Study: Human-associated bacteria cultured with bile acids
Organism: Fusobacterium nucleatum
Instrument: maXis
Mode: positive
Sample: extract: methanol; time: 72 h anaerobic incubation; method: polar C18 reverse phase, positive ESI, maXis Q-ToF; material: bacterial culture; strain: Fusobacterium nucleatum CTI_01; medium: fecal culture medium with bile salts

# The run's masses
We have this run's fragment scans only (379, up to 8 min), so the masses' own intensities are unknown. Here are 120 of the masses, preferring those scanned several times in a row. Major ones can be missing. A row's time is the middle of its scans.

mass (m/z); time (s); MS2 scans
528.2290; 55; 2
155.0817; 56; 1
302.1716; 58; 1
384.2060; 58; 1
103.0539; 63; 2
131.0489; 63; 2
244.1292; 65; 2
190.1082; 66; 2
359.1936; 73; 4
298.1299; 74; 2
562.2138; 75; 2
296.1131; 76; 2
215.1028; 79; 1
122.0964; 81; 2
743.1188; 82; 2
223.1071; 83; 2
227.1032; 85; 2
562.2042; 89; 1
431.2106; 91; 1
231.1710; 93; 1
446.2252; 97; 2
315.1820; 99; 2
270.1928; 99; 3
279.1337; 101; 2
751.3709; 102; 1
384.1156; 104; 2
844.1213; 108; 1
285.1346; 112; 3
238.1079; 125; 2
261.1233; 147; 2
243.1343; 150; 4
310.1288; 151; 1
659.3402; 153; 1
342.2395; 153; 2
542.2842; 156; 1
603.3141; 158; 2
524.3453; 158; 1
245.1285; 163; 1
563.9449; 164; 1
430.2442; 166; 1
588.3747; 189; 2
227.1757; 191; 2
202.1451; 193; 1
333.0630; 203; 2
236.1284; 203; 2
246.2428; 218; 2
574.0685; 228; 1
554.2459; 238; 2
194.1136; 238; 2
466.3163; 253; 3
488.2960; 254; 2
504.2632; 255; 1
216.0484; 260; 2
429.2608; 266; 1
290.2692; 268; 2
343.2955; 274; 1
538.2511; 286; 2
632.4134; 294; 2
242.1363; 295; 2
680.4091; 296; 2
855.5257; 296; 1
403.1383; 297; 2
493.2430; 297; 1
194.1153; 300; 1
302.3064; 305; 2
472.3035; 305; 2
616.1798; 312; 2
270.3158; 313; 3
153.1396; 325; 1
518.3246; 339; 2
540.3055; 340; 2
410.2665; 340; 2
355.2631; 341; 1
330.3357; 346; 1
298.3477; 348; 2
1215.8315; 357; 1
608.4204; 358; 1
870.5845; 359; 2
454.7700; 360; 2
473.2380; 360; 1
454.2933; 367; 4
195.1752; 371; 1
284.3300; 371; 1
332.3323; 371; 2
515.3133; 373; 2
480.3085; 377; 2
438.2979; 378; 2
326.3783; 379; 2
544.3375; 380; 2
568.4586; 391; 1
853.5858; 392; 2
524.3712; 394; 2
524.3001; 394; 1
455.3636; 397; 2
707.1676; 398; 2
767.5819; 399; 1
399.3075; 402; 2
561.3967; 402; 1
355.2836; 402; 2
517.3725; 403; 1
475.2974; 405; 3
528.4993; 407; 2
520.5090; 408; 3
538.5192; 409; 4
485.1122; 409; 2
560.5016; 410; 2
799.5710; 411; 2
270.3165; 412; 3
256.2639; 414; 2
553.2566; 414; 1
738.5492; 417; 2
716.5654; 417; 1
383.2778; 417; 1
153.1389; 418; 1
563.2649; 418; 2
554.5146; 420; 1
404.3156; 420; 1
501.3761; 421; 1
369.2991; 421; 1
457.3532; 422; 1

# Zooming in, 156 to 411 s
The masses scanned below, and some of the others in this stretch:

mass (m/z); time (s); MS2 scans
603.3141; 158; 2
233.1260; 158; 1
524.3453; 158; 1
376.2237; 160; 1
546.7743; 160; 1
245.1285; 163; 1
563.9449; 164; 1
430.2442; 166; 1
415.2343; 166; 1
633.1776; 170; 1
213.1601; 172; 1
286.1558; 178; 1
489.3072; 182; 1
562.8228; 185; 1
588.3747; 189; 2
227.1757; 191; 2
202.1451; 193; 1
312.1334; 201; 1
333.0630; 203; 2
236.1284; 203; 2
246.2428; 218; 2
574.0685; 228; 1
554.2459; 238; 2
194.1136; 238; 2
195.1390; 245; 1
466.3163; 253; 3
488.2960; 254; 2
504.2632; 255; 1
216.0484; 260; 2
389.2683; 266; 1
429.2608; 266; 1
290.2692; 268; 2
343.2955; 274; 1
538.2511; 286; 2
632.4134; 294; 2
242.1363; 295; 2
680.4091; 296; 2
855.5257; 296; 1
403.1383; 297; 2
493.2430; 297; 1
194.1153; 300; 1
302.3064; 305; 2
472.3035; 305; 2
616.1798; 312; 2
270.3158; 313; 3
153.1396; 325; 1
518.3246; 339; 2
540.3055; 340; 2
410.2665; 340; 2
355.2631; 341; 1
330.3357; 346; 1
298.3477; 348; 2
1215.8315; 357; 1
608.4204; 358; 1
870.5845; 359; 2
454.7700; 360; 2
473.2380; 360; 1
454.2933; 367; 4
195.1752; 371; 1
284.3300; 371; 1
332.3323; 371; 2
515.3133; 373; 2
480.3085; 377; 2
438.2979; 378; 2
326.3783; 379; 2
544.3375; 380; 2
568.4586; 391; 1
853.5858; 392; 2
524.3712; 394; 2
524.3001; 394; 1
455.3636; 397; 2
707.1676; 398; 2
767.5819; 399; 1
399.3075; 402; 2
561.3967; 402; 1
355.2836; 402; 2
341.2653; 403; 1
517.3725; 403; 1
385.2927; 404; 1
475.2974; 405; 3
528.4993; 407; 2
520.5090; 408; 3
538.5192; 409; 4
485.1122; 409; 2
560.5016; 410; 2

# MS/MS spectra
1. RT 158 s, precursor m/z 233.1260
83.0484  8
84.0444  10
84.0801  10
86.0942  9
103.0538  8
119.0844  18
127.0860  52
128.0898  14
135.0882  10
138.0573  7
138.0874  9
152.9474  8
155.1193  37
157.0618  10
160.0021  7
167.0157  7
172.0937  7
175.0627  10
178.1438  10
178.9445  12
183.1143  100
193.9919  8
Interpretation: Composition C11H18N2NaO2+; not identified further. This ion alone may not settle the call.

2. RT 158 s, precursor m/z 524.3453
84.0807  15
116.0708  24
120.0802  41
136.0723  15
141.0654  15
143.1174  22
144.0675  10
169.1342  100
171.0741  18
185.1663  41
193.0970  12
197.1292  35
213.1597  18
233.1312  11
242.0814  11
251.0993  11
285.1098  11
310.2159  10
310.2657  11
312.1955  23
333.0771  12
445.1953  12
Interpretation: [M+H]+ of C26H45N5O6; a weak lead is CC(C)CC(NC(=O)C(N)C(C)C)C(=O)N1CCCC1C(=O)NC(C(=O)N1CCCC1C(=O)O)C(C)C or something close to it. This scan alone may not settle the call. (p = 0.52).
Peaks: 84.0807 C5H10N+ | 116.0708 C5H10NO2+ | 120.0802 C8H10N+ | 136.0723 C3H10N3O3+ | 141.0654 C6H9N2O2+ | 143.1174 C7H15N2O+ | 169.1342 C9H17N2O+ | 171.0741 C5H9N5O2+• | 193.0970 C10H13N2O2+ | 197.1292 C10H17N2O2+ | 213.1597 C11H21N2O2+ | 233.1312 C18H17+ | 242.0814 C14H12NO3+ | 251.0993 C7H15N4O6+ | 285.1098 C12H17N2O6+ | 310.2657 C23H34+•
Chance of each structure for C26H45N5O6 [M+H]+: CC(C)CC(NC(=O)C(N)C(C)C)C(=O)N1CCCC1C(=O)NC(C(=O)N1CCCC1C(=O)O)C(C)C, p=0.40 | CCC(C)C(NC(=O)C(N)C(C)C)C(=O)N1CCCC1C(=O)NC(C(=O)N1CCCC1C(=O)O)C(C)C (in silico), p=0.04 | other, p=0.56

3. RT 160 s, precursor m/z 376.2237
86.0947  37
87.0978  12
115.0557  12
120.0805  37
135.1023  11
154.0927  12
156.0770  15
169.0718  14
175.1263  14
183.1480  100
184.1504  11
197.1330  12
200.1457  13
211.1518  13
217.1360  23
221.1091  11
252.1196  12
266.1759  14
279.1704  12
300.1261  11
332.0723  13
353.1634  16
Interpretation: Best ion formula, uncertain: C20H30N3O4+.

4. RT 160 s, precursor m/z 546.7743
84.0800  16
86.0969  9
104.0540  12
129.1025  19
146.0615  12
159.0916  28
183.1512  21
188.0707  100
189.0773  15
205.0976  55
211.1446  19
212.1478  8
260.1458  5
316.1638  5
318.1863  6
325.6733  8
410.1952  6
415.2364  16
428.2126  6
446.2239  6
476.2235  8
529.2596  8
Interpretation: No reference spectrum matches. No confident formula. By mass alone: 159.0916 C10H11N2+, 129.1025 C6H13N2O+, 86.0969 C5H12N+, 84.0800 C5H10N+. Often a marker: 159.0916 (tryptophan immonium), 84.0800 (lysine or pipecolate immonium); isomers are possible.

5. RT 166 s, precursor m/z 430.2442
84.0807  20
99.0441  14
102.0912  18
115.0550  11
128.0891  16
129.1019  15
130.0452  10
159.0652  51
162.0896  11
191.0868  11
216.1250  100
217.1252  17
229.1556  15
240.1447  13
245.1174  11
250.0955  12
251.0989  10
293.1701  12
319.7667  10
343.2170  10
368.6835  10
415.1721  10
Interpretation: Best ion formula, uncertain: C21H36NO8+. This scan alone may not settle the call.

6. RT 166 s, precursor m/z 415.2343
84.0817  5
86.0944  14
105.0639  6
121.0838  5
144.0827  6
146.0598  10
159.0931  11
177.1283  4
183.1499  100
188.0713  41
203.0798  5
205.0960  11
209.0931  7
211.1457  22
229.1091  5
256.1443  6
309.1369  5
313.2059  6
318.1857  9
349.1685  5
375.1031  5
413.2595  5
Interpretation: C22H31N4O4+; most likely C22H30N4O4 as [M+H]+. No structure assigned. (p = 0.80).
Peaks: 84.0817 C5H10N+ | 146.0598 C9H8NO+ | 177.1283 C12H17O+ | 183.1499 C10H19N2O+ | 188.0713 C11H10NO2+ | 205.0960 C11H13N2O2+ | 209.0931 C10H13N2O3+ | 229.1091 C12H13N4O+ | 256.1443 C15H18N3O+
Chance of each structure for C22H30N4O4 [M+H]+: CCC(C)C(NC(=O)C1CCCN1)C(=O)NC(Cc1c[nH]c2ccccc12)C(=O)O, p=0.25 | CC(C)CC(NC(=O)C1CCCN1)C(=O)NC(Cc1c[nH]c2ccccc12)C(=O)O, p=0.21 | other, p=0.54

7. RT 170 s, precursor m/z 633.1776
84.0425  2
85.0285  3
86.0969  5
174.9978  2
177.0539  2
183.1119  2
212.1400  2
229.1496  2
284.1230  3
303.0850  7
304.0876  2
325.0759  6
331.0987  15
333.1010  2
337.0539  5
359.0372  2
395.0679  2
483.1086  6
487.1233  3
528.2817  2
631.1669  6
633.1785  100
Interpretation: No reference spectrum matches. No confident formula. By mass alone: 86.0969 C5H12N+, 85.0285 C4H5O2+. Often a marker: 86.0969 (leucine or isoleucine immonium); isomers are possible.

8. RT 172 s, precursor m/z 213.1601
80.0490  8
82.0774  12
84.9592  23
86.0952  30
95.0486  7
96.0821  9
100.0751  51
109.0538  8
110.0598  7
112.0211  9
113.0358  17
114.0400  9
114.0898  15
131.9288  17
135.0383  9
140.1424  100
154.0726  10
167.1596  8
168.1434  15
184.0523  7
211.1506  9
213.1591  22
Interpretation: Best ion formula, uncertain: C11H21N2O2+. (p = 0.89). Likely class: Carboxylic acids and derivatives.
Peaks: 80.0490 C5H6N+ | 95.0486 C6H7O+ | 100.0751 C5H10NO+ | 110.0598 C6H8NO+ | 140.1424 C9H18N+ (loss of C2H3NO2) | 213.1591 C11H21N2O2+ (precursor)

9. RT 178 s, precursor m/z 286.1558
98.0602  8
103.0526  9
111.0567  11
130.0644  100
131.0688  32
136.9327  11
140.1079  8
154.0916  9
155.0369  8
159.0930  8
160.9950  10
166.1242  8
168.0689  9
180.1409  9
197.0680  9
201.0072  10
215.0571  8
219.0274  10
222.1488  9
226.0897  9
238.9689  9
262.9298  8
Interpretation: C16H20N3O2+; most likely C16H19N3O2 as [M+H]+. No structure assigned. This scan alone may not settle the call. (p = 0.86).
Peaks: 98.0602 C5H8NO+ | 130.0644 C9H8N+ | 140.1079 C8H14NO+

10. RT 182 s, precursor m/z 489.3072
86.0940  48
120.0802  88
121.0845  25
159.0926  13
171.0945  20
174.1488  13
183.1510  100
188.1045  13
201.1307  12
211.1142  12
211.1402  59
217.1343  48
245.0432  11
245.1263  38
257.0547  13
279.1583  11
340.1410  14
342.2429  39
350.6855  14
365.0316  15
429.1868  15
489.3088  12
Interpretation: Best ion formula, uncertain: C26H41N4O5+. (p = 0.80).
Peaks: 120.0802 C8H10N+ | 159.0926 C10H11N2+ | 174.1488 C9H20NO2+ | 211.1402 C6H19N4O4+ | 217.1343 C13H17N2O+ | 257.0547 C13H9N2O4+ | 279.1583 C16H23O4+ | 342.2429 C22H32NO2+ | 489.3088 C26H41N4O5+ (precursor)
Chance of each structure for C26H40N4O5 [M+H]+: C=CCN(CC(=O)NC(C(=O)NC(C(=O)OC)C(C)C)C(C)CC)C(=O)C(N)Cc1ccccc1, p=0.10 | CCC(C)C(NC(=O)C(CC(C)C)NC(=O)C1CCCN1C(=O)C(N)Cc1ccccc1)C(=O)O (in silico), p=0.04 | other, p=0.86

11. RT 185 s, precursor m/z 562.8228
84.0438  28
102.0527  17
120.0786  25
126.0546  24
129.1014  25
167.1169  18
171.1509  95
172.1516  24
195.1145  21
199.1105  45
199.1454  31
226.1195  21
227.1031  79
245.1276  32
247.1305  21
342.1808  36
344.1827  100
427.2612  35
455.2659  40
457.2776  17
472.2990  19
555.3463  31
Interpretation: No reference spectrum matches. No confident formula. By mass alone: 84.0438 C4H6NO+. Often a marker: 84.0438 (glutamate or glutamine fragment); isomers are possible.

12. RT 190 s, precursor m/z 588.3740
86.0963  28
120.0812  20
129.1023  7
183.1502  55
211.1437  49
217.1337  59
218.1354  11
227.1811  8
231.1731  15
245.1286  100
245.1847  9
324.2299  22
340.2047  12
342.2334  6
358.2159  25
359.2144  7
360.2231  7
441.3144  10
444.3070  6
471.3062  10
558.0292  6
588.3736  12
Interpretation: Best ion formula, uncertain: C31H50N5O6+. This scan alone may not settle the call. (p = 0.84).
Peaks: 86.0963 C5H12N+ | 120.0812 C8H10N+ | 129.1023 C6H13N2O+ | 183.1502 C10H19N2O+ | 211.1437 C11H19N2O2+ | 217.1337 C13H17N2O+ | 245.1286 C14H17N2O2+ | 340.2047 C22H28O3+• | 342.2334 C12H32N5O6+ | 358.2159 C22H30O4+• | 444.3070 C22H42N3O6+ | 588.3736 C31H50N5O6+ (precursor)
Chance of each structure for C31H49N5O6 [M+H]+: CCC(C)C(NC(=O)C(NC(=O)C1CCCN1C(=O)C(N)Cc1ccccc1)C(C)CC)C(=O)NC(C(=O)O)C(C)C, p=0.08 | CCC(C)C(NC(=O)C1CCCN1C(=O)C(N)Cc1ccccc1)C(=O)NC(CC(C)C)C(=O)NC(C(=O)O)C(C)C, p=0.06 | CCC(C)C(NC(=O)C1CCCN1C(=O)C(N)Cc1ccccc1)C(=O)NC(C(=O)NC(CC(C)C)C(=O)O)C(C)C (in silico), p=0.03 | other, p=0.83

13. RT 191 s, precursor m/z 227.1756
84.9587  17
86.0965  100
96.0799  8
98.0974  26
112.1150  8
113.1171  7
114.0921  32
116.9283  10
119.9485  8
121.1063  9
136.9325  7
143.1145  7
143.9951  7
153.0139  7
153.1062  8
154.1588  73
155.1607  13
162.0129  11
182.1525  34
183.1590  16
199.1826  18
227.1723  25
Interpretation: C12H23N2O2+; most likely C12H22N2O2 as [M+H]+. No structure assigned. (p = 0.81).
Peaks: 86.0965 C5H12N+ | 96.0799 C6H10N+ | 98.0974 C6H12N+ | 114.0921 C6H12NO+ | 154.1588 C10H20N+ (loss of C2H3NO2)
Chance of each structure: Cyclo(L-leucyl-leucyl), CC(C)CC1NC(=O)C(CC(C)C)NC1=O as [M+H]+, p=0.32 | Cyclo-(Leu-Ile), CCC(C)C1N=C(O)C(CC(C)C)N=C1O as [M+H]+, p=0.09 | Leucylleucine, CC(C)CC(N)C(=O)NC(CC(C)C)C(=O)O as [M+H-H2O]+, p=0.06 | other, p=0.53

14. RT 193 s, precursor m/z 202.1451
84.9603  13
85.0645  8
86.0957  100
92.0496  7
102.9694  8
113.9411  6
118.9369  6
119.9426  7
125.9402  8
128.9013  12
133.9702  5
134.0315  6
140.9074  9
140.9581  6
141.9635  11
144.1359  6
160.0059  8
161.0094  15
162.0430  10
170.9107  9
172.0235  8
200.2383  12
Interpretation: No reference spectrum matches. No confident formula. By mass alone: 86.0957 C5H12N+. Often a marker: 86.0957 (leucine or isoleucine immonium); isomers are possible.

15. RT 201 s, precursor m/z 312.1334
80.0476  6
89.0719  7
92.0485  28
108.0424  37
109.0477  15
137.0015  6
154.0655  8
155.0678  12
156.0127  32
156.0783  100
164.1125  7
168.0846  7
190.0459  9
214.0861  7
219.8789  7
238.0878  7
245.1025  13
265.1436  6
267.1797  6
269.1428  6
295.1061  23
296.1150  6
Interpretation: C17H18N3O3+; most likely C17H17N3O3 as [M+H]+. No structure assigned. This scan alone may not settle the call. (p = 0.75).
Peaks: 92.0485 C6H6N+ | 154.0655 C11H8N+ | 214.0861 C13H12NO2+ (loss of C4H6N2O) | 295.1061 C17H15N2O3+ (loss of NH3)

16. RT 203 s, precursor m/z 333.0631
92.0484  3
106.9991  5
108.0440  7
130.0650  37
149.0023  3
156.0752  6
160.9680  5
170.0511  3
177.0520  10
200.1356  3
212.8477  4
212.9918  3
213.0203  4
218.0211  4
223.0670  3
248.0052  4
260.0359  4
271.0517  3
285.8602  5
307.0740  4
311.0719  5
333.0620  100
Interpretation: Tentatively Sulfadimethoxine, COc1cc(NS(=O)(=O)c2ccc(N)cc2)nc(OC)n1 (C12H14N4O4S, [M+Na]+). This ion alone may not settle the call. (p = 0.50).
Peaks: 108.0440 C6H6NO+ | 130.0650 C9H8N+ | 177.0520 C8H10NaO3+ | 218.0211 C4H9N3NaO4S+ | 260.0359 C11H11NNaO3S+ (loss of CH3N3O) | 333.0620 C12H14N4NaO4S+ (precursor)

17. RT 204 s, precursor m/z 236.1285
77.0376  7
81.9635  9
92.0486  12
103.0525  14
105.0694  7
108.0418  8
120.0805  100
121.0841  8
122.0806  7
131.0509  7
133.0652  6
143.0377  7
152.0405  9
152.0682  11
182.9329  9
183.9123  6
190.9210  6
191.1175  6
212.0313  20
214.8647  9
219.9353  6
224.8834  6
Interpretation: C13H18NO3+; most likely C13H17NO3 as [M+H]+. No structure assigned. (p = 0.80).
Peaks: 77.0376 C6H5+ | 92.0486 C6H6N+ | 105.0694 C8H9+ | 120.0805 C8H10N+ | 122.0806 C4H12NO3+ | 133.0652 C9H9O+
Chance of each structure for C13H17NO3 [M+H]+: Phe-C4:0, CCCC(=O)NC(Cc1ccccc1)C(=O)O, p=0.20 | 2-(2-methylpropanoylamino)-3-phenylpropanoic acid, CC(C)C(=O)NC(Cc1ccccc1)C(=O)O, p=0.06 | ethyl 2-acetamido-3-phenylpropanoate, CCOC(=O)C(Cc1ccccc1)NC(C)=O, p=0.03 | other, p=0.71

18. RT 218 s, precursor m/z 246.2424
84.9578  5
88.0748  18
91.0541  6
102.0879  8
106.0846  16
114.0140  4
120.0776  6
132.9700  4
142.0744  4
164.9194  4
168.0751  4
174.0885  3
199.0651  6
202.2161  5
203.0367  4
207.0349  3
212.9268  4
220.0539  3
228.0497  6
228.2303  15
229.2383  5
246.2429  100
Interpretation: Best ion formula, uncertain: C14H32NO2+.

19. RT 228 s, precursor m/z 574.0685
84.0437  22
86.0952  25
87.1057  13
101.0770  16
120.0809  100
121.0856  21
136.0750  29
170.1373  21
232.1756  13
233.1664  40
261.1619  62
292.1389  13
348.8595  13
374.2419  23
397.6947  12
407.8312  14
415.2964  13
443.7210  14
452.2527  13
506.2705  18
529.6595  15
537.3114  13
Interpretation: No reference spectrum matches. No confident formula. By mass alone: 120.0809 C8H10N+, 84.0437 C4H6NO+. Often a marker: 120.0809 (phenylalanine immonium), 84.0437 (glutamate or glutamine fragment); isomers are possible.

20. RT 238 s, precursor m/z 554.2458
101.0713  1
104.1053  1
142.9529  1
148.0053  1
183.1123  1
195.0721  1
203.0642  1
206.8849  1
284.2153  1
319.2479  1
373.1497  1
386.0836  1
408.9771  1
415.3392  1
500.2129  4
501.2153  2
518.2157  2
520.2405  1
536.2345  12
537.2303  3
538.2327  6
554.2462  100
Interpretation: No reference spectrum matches. No confident formula. Mass differences fit H2O to 536.2345, 3 H2O to 500.2129. By mass alone: 101.0713 C4H9N2O+.

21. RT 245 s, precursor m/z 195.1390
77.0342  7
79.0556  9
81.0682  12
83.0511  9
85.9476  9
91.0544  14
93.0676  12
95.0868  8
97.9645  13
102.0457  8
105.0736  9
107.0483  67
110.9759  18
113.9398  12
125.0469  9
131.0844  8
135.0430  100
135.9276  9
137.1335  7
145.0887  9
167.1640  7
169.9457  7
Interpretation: Composition C12H19O2+; not identified further. This scan alone may not settle the call. Much of the strong signal is not assigned to this ion.

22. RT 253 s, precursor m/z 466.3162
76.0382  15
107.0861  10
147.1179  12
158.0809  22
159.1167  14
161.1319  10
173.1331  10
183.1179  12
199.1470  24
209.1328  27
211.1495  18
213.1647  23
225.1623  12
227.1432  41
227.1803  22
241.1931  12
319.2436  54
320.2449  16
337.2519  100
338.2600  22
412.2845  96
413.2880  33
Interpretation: [M+H]+, C26H43NO6, CC(CCC(O)=NCC(=O)O)C1CCC2C3C(O)CC4CC(O)CCC4(C)C3CC(O)C12C, glycocholic acid [level 2].
Peaks: 107.0861 C8H11+ | 158.0809 C7H12NO3+ from *C(C)CCC(O)=NCC(=O)O | 159.1167 C12H15+ | 161.1319 C12H17+ | 173.1331 C13H17+ | 199.1470 C15H19+ | 209.1328 C16H17+ | 213.1647 C16H21+ | 227.1432 C16H19O+ | 227.1803 C17H23+ | 319.2436 C24H31+ | 337.2519 C24H33O+ | 338.2600 C24H34O+• | 412.2845 C26H38NO3+ (loss of 3 H2O)

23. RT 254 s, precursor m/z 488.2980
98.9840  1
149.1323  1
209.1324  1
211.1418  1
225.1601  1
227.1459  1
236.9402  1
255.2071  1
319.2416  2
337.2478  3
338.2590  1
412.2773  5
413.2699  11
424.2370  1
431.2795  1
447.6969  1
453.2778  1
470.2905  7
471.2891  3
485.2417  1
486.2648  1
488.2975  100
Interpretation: Appears at about the same time as scan 22, and the two masses fit one molecule, C26H43NO6, as [M+H]+ there and [M+Na]+ here. [M+Na]+ of C26H43NO6; a weak lead is glycocholic acid, CC(CCC(=O)NCC(=O)O)C1CCC2C3C(O)CC4CC(O)CCC4(C)C3CC(O)C12C or something close to it. (p = 0.68).
Peaks: 149.1323 C11H17+ | 209.1324 C16H17+ | 319.2416 C24H31+ | 413.2699 C26H37O4+ | 431.2795 C26H39O5+ | 470.2905 C26H41NNaO5+ (loss of H2O) | 488.2975 C26H43NNaO6+ (precursor)
Chance of each structure for C26H43NO6 [M+Na]+: glycocholic acid, CC(CCC(=O)NCC(=O)O)C1CCC2C3C(O)CC4CC(O)CCC4(C)C3CC(O)C12C, p=0.17 | CC(CCC(=O)NCC(=O)O)C1CCC2C3CC(O)C4CC(O)CCC4(C)C3CC(O)C12C, p=0.05 | CNC(=O)OC1CCC2(C)C(C1)CC(O)C1C2CC(O)C2(C)C(C(C)CCC(=O)O)CCC12, p=0.05 | CC(CCC(=O)NCC(=O)O)C1CCC2C3(O)CCC4CC(O)CCC4(C)C3CC(O)C12C, p=0.04 | CC(CCC(=O)O)C1CCC2C3C(O)CC4CC(OC(=O)CN)CCC4(C)C3CC(O)C12C, p=0.04 | other, p=0.65

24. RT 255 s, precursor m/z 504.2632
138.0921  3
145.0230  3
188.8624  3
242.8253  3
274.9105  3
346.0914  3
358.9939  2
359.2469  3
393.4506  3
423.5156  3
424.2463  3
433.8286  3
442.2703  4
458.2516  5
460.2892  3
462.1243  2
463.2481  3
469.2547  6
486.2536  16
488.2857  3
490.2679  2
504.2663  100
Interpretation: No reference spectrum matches. No confident formula. Mass differences fit H2O to 486.2536. By mass alone: 138.0921 C8H12NO+.

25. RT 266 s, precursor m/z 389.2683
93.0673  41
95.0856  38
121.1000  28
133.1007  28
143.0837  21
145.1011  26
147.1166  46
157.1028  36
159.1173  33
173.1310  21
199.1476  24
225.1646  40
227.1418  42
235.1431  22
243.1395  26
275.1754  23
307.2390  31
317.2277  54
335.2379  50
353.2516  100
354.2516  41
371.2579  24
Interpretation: Composition C24H37O4+; not identified further.

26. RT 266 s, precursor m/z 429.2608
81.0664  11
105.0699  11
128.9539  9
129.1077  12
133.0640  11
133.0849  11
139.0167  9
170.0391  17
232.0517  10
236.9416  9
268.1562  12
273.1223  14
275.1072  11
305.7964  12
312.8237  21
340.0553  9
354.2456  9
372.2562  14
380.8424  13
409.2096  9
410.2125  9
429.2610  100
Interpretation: Best ion formula, uncertain: C24H38NaO5+. This scan alone may not settle the call.

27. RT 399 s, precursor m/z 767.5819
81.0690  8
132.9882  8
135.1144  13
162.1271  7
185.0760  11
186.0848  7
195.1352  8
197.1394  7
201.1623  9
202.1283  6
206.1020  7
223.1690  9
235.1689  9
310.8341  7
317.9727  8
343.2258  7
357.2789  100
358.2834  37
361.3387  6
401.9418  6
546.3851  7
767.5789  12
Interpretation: C48H79O7+; most likely C48H78O7 as [M+H]+. No structure assigned. (p = 0.74).
Peaks: 81.0690 C6H9+ | 223.1690 C14H23O2+ | 235.1689 C15H23O2+ | 343.2258 C22H31O3+ | 357.2789 C24H37O2+ | 767.5789 C48H79O7+ (precursor)

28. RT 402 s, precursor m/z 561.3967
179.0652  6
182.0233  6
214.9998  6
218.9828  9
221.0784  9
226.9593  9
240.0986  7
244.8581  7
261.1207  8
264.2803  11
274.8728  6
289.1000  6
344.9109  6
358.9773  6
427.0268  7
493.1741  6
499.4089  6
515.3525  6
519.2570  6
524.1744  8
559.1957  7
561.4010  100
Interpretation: Best ion formula, uncertain: C28H58NaO9+. This scan alone may not settle the call.

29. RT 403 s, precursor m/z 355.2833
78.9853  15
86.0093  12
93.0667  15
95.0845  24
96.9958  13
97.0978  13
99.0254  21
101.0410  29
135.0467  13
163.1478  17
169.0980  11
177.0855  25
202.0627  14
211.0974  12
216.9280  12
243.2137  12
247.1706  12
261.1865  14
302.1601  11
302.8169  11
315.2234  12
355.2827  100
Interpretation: Best ion formula, uncertain: C21H39O4+. This scan alone may not settle the call. Much of the strong signal is not assigned to this ion.

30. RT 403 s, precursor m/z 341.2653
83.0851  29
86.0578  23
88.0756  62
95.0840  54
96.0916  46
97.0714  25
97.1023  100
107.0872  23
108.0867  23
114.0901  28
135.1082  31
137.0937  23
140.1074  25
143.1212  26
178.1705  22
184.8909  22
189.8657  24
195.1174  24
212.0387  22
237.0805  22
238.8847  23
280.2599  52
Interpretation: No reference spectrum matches. No confident formula. By mass alone: 140.1074 C8H14NO+, 88.0756 C4H10NO+, 83.0851 C6H11+.

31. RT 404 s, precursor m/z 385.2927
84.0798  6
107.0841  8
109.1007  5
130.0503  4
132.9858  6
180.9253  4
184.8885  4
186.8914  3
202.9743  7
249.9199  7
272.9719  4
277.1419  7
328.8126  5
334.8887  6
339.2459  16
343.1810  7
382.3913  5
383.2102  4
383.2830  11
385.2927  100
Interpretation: Likely siloxane background ion. This scan alone may not settle the call. (p = 0.90)

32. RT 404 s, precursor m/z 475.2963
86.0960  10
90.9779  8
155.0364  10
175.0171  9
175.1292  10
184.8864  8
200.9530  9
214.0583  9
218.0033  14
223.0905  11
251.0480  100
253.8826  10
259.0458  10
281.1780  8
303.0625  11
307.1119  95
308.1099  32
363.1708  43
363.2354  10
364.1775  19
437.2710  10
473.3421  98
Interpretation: Best ion formula, uncertain: C28H44O4P+. This scan alone may not settle the call.

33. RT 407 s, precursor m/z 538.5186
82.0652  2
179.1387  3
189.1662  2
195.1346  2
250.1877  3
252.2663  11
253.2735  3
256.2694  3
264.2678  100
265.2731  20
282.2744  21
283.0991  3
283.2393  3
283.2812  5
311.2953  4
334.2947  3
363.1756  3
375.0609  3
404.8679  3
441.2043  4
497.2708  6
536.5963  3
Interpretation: A weak lead: Cer 34:1;O2, C34H67NO3, [M+H]+. This scan alone may not settle the call. (p = 0.52).
Peaks: 264.2678 C18H34N+

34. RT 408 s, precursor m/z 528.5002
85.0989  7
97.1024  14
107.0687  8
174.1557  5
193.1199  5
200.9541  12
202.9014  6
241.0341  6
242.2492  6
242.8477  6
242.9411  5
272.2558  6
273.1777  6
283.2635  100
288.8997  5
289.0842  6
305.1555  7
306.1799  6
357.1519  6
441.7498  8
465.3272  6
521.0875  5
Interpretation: [M+NH4]+ of C32H62O4; a weak lead is FAHFA 16:0/16:0, CCCCCCCCCCCCCCCC(=O)OC(CCCCCCCC)CCCCCCC(=O)O or something close to it. This scan alone may not settle the call. (p = 0.52).
Peaks: 242.2492 C15H32NO+ | 283.2635 C18H35O2+

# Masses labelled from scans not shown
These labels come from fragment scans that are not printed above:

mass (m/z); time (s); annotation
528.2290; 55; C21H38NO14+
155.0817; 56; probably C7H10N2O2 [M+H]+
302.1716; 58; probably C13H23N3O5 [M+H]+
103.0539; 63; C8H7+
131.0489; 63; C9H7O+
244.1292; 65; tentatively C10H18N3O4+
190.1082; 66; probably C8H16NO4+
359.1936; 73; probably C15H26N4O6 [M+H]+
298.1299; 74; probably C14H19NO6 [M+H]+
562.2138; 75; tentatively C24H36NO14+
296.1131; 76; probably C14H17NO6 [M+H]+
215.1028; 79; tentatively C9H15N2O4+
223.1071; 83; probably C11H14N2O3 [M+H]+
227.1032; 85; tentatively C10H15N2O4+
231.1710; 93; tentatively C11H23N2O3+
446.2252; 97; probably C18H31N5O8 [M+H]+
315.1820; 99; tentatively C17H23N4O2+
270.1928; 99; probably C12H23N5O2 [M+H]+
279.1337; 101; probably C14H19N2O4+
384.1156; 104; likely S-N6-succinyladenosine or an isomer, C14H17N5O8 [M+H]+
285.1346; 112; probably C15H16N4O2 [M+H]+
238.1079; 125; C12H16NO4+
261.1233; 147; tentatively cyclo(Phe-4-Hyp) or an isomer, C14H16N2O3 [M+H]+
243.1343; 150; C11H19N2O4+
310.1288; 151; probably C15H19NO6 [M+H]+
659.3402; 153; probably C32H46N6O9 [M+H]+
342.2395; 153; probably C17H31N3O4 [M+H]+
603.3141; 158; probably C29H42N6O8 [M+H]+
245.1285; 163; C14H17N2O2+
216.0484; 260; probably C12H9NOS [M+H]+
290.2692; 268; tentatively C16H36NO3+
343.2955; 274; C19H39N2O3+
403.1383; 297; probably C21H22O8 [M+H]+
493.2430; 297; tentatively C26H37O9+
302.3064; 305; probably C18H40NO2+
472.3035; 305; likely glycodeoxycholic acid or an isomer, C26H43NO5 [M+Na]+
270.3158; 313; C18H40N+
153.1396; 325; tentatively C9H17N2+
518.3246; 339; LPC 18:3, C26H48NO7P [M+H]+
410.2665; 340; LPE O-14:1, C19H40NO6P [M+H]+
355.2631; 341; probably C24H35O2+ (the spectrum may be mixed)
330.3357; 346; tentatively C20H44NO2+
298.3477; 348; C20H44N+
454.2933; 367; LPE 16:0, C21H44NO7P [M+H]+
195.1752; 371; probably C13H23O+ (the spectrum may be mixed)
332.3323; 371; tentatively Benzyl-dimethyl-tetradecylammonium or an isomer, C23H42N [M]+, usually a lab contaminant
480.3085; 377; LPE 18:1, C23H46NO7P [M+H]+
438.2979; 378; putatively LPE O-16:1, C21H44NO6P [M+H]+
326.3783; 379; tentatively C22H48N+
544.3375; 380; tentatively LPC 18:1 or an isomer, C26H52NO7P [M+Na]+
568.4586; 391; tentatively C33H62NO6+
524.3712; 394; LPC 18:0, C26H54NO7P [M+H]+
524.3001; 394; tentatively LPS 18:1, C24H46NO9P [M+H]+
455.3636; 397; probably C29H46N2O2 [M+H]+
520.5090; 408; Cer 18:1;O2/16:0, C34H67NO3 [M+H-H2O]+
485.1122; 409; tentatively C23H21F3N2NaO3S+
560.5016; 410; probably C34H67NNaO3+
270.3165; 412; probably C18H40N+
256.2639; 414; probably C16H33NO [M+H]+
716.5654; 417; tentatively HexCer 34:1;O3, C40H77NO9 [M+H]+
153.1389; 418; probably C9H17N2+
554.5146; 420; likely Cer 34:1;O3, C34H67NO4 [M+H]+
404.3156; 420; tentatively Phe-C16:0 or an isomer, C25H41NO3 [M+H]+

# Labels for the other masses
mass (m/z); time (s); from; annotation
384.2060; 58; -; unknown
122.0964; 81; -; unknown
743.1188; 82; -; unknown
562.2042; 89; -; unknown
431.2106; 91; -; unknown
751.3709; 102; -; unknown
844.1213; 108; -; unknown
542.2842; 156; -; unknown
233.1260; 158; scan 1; probably C11H18N2NaO2+
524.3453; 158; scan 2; tentatively CC(C)CC(NC(=O)C(N)C(C)C)C(=O)N1CCCC1C(=O)NC(C(=O)N1CCCC1C(=O)O)C(C)C or an isomer, C26H45N5O6 [M+H]+
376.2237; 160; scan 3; tentatively C20H30N3O4+
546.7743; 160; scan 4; unknown
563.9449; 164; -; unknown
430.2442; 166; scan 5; tentatively C21H36NO8+
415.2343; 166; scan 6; probably C22H30N4O4 [M+H]+
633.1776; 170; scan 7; unknown
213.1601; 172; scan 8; tentatively C11H21N2O2+
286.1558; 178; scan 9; probably C16H19N3O2 [M+H]+
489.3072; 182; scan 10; tentatively C26H41N4O5+
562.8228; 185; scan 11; unknown
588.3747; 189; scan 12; tentatively C31H50N5O6+
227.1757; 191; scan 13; probably C12H22N2O2 [M+H]+
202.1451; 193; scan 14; unknown
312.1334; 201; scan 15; probably C17H17N3O3 [M+H]+
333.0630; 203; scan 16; tentatively Sulfadimethoxine, C12H14N4O4S [M+Na]+, often an added standard
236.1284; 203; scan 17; probably C13H17NO3 [M+H]+
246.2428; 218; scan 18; tentatively C14H32NO2+
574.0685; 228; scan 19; unknown
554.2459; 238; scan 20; unknown
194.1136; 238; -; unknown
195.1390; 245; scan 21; probably C12H19O2+ (the spectrum may be mixed)
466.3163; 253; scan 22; putatively glycocholic acid, C26H43NO6 [M+H]+
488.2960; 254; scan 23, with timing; probably [M+Na]+ of the molecule that gives 466.3163 (putatively glycocholic acid)
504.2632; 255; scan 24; unknown
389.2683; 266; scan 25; probably C24H37O4+
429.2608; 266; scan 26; tentatively C24H38NaO5+
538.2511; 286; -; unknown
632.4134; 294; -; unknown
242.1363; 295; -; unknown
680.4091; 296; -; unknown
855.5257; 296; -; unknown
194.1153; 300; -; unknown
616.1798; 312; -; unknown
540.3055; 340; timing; probably [M+Na]+ of the molecule that gives 518.3246 (LPC 18:3)
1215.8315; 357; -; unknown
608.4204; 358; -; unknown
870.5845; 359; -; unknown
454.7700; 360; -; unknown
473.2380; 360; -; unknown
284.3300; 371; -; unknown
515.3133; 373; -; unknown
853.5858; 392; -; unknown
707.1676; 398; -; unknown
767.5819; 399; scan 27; probably C48H78O7 [M+H]+
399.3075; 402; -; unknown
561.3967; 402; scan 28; tentatively C28H58NaO9+
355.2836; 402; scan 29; tentatively C21H39O4+ (the spectrum may be mixed)
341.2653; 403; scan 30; unknown
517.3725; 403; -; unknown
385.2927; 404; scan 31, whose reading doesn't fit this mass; unknown
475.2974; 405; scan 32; tentatively C28H44O4P+
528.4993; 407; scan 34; tentatively FAHFA 16:0/16:0 or an isomer, C32H62O4 [M+NH4]+
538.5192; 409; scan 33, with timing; probably [M+H]+ of the molecule that gives 520.5090 (Cer 18:1;O2/16:0)
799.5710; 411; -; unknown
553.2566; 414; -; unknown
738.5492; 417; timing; probably [M+Na]+ of the molecule that gives 716.5654 (tentatively HexCer 34:1;O3)
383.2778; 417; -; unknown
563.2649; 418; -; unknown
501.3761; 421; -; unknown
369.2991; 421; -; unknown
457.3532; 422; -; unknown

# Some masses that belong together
- At 253 s, 2 masses probably come from one molecule, putatively glycocholic acid (C26H43NO6): 466.3163 [M+H]+ and 488.2960 [M+Na]+.
- At 339 s, 2 masses probably come from one molecule, LPC 18:3 (C26H48NO7P): 518.3246 [M+H]+ and 540.3055 [M+Na]+.
- At 408 s, 2 masses probably come from one molecule, Cer 18:1;O2/16:0 (C34H67NO3): 520.5090 [M+H-H2O]+ and 538.5192 [M+H]+.
- At 417 s, 2 masses probably come from one molecule, tentatively HexCer 34:1;O3 (C40H77NO9): 716.5654 [M+H]+ and 738.5492 [M+Na]+.